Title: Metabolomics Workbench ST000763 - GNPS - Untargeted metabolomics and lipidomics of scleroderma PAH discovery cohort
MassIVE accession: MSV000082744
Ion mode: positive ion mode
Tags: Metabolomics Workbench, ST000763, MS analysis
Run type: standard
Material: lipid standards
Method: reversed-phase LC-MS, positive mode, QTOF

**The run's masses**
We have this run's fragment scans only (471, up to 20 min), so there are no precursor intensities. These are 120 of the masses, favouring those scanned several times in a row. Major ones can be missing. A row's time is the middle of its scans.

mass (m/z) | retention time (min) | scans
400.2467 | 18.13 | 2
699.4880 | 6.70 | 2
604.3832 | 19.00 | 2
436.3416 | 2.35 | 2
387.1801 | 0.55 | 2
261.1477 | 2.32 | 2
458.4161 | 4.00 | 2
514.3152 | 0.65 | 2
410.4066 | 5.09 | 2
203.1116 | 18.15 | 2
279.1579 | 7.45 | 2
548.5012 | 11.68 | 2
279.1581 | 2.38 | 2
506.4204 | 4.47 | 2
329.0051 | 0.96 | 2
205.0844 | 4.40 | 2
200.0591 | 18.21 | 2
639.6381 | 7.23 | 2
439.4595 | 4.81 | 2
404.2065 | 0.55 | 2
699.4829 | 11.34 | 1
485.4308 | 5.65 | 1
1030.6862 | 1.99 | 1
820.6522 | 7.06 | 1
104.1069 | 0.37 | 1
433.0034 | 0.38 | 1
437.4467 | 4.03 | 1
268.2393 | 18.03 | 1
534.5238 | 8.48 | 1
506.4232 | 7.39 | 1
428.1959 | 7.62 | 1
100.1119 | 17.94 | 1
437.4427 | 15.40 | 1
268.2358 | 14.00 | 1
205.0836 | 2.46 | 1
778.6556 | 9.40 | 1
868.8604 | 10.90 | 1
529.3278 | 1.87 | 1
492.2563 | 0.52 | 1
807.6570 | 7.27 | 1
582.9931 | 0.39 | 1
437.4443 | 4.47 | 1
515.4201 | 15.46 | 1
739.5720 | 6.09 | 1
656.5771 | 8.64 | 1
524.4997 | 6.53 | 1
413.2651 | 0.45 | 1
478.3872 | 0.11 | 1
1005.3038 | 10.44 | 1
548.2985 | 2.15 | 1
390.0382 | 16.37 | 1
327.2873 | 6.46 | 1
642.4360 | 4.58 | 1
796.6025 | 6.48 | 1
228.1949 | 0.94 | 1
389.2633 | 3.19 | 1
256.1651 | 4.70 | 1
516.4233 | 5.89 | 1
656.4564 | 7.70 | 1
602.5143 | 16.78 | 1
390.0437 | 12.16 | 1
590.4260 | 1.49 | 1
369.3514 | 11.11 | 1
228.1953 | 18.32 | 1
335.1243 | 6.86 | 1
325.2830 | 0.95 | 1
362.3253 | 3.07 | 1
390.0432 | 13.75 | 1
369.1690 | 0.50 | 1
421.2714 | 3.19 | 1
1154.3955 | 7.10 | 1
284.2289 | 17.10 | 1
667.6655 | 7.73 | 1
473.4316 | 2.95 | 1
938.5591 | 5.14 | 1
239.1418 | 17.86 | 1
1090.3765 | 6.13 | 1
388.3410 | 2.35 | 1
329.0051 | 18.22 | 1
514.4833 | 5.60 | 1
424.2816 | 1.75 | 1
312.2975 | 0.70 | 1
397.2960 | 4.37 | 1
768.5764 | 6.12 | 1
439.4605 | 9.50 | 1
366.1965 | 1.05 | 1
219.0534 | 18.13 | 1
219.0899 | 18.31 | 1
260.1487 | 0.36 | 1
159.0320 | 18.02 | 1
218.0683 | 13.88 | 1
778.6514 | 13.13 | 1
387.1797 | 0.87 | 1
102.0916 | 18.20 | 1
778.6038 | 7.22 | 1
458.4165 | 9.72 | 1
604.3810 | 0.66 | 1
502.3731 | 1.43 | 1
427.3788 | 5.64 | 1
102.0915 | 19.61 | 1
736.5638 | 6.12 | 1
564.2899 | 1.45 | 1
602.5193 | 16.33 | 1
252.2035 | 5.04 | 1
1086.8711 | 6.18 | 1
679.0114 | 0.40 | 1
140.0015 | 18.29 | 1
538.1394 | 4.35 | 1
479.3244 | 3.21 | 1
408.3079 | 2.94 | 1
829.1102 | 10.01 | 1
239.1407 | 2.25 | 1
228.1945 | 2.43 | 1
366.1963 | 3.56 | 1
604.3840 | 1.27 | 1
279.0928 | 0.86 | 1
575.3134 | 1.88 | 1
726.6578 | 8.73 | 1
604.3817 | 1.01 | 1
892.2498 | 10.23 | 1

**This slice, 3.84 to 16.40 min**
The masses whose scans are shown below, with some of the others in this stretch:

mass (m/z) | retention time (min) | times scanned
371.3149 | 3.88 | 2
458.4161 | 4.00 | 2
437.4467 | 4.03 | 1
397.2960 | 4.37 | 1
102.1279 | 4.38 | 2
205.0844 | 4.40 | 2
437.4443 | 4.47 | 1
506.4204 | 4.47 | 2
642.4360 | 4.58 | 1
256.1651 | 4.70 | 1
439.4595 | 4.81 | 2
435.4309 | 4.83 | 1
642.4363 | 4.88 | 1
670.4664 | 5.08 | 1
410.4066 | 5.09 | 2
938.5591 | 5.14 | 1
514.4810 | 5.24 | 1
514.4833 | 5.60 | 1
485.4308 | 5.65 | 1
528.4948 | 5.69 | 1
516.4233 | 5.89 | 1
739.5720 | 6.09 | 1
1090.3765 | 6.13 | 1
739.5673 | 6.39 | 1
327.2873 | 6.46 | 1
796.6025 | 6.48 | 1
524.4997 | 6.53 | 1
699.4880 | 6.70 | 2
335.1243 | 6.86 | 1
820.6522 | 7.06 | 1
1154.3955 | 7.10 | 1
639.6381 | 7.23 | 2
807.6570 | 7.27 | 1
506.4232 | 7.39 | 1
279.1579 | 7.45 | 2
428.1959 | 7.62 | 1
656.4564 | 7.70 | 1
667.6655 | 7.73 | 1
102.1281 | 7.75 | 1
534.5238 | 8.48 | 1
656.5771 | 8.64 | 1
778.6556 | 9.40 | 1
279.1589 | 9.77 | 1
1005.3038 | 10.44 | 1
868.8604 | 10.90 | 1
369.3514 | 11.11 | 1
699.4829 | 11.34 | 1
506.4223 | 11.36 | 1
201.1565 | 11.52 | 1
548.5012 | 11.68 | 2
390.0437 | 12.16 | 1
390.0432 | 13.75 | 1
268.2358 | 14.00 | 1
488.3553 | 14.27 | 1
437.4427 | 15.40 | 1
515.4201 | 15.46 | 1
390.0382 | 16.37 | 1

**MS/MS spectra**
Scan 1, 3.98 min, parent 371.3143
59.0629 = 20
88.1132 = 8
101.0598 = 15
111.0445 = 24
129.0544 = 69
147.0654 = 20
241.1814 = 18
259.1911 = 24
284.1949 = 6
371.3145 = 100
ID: Tentatively Di(2-ethylhexyl) adipate, CCCCC(CC)COC(=O)CCCCC(=O)OCC(CC)CCCC (C22H42O4, [M+H]+). (p = 0.57).
Peak formulas, by exact mass:
  101.0598 = C5H9O2+
  111.0445 = C6H7O2+
  129.0544 = C6H9O3+
  147.0654 = C6H11O4+
  241.1814 = C14H25O3+
  259.1911 = C14H27O4+
  371.3145 = C22H43O4+ (precursor)
Chance of each structure for C22H42O4 [M+H]+:
  Di(2-ethylhexyl) adipate, CCCCC(CC)COC(=O)CCCCC(=O)OCC(CC)CCCC (0.57)
  Dioctyl adipate, CCCCCCCCOC(=O)CCCCC(=O)OCCCCCCCC (0.12)
  bis(6-methylheptyl) hexanedioate, CC(C)CCCCCOC(=O)CCCCC(=O)OCCCCCC(C)C (0.04)
  other (0.27)

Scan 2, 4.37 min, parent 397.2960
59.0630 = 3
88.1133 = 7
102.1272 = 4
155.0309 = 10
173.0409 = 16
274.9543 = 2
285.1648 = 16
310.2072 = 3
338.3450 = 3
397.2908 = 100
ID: Small ions: 102.1272 C6H16N+, 88.1133 C5H14N+.

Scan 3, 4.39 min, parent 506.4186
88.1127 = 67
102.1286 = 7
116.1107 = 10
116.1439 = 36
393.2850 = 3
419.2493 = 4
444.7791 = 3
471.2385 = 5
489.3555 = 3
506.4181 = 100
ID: Small ions: 116.1439 C7H18N+, 102.1286 C6H16N+, 88.1127 C5H14N+. Candidate ion formulas, none certain: C31H56NO4+, score 0.40.

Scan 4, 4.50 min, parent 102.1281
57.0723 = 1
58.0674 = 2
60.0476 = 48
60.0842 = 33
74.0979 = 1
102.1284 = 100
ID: Tentative composition C6H16N+.

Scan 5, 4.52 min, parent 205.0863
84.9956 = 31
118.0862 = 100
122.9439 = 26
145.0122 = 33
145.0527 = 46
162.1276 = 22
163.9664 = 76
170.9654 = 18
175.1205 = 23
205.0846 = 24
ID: Tentative composition C12H13O3+. The call may need more than this one scan.

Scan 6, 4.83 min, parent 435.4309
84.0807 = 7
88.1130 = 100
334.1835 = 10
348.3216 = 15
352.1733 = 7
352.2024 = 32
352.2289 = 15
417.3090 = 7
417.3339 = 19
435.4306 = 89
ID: Small ions: 88.1130 C5H14N+, 84.0807 C5H10N+.

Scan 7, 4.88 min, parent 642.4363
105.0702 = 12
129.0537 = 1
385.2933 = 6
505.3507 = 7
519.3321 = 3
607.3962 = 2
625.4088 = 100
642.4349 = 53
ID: Tentative composition C38H60NO7+. (p = 0.51).
Peak formulas, by exact mass:
  105.0702 = C8H9+
  385.2933 = C22H41O5+
  505.3507 = C30H49O6+
  625.4088 = C38H57O7+ loss of NH3
  642.4349 = C38H60NO7+ (precursor)
Chance of each structure for C38H56O7 [M+NH4]+:
  CCCCCCCCCCCCCCCC(=O)OCC(O)C1OC(c2ccc(C)cc2)OC2COC(c3ccc(C)cc3)OC21 (in silico) (0.10)
  other (0.90)

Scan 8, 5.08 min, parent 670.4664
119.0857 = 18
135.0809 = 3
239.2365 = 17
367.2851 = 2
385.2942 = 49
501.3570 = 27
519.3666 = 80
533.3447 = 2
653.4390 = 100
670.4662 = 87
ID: Tentative composition C40H64NO7+. (p = 0.62).
Peak formulas, by exact mass:
  119.0857 = C9H11+
  239.2365 = C16H31O+
  385.2942 = C22H41O5+
  501.3570 = C31H49O5+
  519.3666 = C31H51O6+
  653.4390 = C40H61O7+ loss of NH3
  670.4662 = C40H64NO7+ (precursor)

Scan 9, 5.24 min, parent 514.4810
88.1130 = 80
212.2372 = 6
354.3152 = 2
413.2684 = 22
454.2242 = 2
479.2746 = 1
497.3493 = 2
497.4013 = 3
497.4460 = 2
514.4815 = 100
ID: Small ions: 88.1130 C5H14N+. Candidate ion formulas, none certain: C31H64NO4+, score 0.61.

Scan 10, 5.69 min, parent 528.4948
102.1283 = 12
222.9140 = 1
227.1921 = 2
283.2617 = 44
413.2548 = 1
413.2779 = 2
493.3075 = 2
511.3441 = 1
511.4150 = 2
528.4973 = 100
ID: Small ions: 102.1283 C6H16N+. Candidate ion formulas, none certain: C32H66NO4+, score 0.45.

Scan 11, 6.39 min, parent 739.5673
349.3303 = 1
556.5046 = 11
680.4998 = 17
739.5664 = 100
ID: Likely the lipid SM 35:1;O2 (C40H81N2O6P, [M+Na]+). (p = 0.81).
Peak formulas, by exact mass:
  680.4998 = C37H72NNaO6P+ loss of C3H9N
  739.5664 = C40H81N2NaO6P+ (precursor)

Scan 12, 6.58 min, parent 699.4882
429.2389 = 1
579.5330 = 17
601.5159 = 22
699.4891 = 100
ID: C37H73NaO8P+; most likely C37H73O8P as [M+Na]+. No structure assigned. (p = 0.80).
Peak formulas, by exact mass:
  579.5330 = C35H72NaO4+
  601.5159 = C37H70NaO4+ loss of H3PO4
  699.4891 = C37H73NaO8P+ (precursor)

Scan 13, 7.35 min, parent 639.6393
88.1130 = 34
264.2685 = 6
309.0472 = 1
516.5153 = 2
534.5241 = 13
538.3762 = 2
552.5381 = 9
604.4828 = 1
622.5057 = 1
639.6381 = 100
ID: Small ions: 88.1130 C5H14N+. Candidate ion formulas, none certain: C40H83N2O3+, score 0.36.

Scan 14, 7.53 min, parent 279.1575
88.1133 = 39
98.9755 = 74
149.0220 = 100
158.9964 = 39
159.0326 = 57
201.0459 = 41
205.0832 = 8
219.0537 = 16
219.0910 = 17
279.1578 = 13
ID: Likely calcium adduct ion: CaC10H27N2O4+. (p = 0.73)

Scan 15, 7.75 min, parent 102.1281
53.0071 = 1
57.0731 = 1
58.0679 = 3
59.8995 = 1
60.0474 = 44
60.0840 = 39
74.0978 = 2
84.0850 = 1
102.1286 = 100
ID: Tentative composition C6H16N+.

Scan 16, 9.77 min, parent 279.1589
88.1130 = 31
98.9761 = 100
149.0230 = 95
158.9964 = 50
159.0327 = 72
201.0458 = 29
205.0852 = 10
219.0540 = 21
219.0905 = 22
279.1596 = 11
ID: Likely calcium adduct ion: CaC10H27N2O4+. (p = 0.73)

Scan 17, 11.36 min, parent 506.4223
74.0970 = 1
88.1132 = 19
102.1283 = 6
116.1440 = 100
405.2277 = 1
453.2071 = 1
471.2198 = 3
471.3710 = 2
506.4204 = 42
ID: Small ions: 116.1440 C7H18N+, 102.1283 C6H16N+, 88.1132 C5H14N+. Candidate ion formulas, none certain: C31H56NO4+, score 0.32.

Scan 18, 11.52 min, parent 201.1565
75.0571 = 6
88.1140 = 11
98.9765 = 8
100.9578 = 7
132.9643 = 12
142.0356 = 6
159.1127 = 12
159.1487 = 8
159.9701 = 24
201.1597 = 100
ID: No confident match or formula.

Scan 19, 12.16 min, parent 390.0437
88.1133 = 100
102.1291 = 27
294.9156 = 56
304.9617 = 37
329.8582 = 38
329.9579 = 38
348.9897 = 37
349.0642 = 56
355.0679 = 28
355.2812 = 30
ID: Small ions: 88.1133 C5H14N+.

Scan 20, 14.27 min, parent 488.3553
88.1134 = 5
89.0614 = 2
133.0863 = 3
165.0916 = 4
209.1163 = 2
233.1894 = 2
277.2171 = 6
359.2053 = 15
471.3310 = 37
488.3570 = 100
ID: [M+NH4]+ of C26H46O7; a weak lead is CC(C)(C)CC(C)(C)c1ccc(OCCOCCOCCOCCOCCOCCO)cc1 or something close to it. (p = 0.53). Likely class: Benzene and substituted derivatives.
Peak formulas, by exact mass:
  165.0916 = C10H13O2+
  209.1163 = C12H17O3+
  233.1894 = C16H25O+
  359.2053 = C18H31O7+
  471.3310 = C26H47O7+ loss of NH3
  488.3570 = C26H50NO7+ (precursor)
Chance of each structure for C26H46O7 [M+NH4]+:
  CC(C)(C)CC(C)(C)c1ccc(OCCOCCOCCOCCOCCOCCO)cc1 (0.46)
  other (0.54)

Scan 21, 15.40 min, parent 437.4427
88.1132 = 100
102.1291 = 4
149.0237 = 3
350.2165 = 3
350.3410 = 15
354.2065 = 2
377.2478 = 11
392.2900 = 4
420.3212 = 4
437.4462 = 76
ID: Small ions: 88.1132 C5H14N+. Candidate ion formulas, none certain: C28H57N2O+, score 0.16.

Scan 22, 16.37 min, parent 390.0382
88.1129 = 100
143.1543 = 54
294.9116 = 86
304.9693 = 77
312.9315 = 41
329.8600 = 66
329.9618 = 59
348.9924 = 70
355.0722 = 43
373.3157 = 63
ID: Small ions: 143.1543 C8H19N2+, 88.1129 C5H14N+.

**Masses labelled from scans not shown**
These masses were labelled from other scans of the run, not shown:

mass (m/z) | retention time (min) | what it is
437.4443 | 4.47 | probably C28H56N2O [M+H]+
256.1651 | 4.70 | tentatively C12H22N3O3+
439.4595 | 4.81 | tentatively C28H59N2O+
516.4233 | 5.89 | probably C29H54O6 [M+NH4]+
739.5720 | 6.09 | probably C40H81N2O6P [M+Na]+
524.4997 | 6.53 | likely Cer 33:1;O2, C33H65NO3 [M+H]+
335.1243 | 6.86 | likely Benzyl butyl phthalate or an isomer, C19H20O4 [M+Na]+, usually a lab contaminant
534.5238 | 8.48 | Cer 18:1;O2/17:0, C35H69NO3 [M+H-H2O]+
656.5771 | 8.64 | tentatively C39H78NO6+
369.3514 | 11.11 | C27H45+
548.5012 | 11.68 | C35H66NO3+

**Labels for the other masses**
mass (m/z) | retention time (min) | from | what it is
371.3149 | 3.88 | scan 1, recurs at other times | tentatively Di(2-ethylhexyl) adipate, C22H42O4 [M+H]+, usually a lab contaminant (perhaps background, or a peak's tail)
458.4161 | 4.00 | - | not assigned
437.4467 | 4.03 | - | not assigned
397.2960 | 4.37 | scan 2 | not assigned
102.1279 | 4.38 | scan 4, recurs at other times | tentatively C6H16N+ (perhaps background, or a peak's tail)
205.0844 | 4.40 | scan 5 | tentatively C12H13O3+
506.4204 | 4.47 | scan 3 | not assigned
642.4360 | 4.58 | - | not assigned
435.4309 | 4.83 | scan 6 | not assigned
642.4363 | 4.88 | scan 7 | tentatively C38H60NO7+
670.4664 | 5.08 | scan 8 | tentatively C40H64NO7+
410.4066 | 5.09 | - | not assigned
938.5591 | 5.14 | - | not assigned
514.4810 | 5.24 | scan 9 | not assigned
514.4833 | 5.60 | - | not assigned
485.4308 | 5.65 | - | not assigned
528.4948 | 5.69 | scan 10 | not assigned
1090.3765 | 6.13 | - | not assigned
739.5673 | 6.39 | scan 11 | likely SM 35:1;O2, C40H81N2O6P [M+Na]+
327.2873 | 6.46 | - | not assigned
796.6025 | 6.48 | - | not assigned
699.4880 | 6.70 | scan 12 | probably C37H73O8P [M+Na]+
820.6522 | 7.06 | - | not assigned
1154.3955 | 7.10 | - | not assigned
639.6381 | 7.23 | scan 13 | not assigned
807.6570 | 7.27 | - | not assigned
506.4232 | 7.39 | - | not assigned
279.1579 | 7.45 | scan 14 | probably a calcium adduct ion
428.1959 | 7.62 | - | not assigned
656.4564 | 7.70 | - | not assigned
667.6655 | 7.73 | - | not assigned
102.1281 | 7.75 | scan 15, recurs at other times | tentatively C6H16N+ (perhaps background, or a peak's tail)
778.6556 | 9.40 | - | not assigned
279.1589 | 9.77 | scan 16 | probably a calcium adduct ion
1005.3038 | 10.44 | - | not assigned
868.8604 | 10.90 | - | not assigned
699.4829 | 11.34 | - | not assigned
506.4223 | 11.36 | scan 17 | not assigned
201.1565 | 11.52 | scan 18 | not assigned
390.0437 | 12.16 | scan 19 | not assigned
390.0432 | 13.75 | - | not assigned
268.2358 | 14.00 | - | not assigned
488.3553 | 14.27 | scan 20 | tentatively CC(C)(C)CC(C)(C)c1ccc(OCCOCCOCCOCCOCCOCCO)cc1 or an isomer, C26H46O7 [M+NH4]+, usually a lab contaminant
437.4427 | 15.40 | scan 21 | not assigned
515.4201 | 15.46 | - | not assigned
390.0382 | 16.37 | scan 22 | not assigned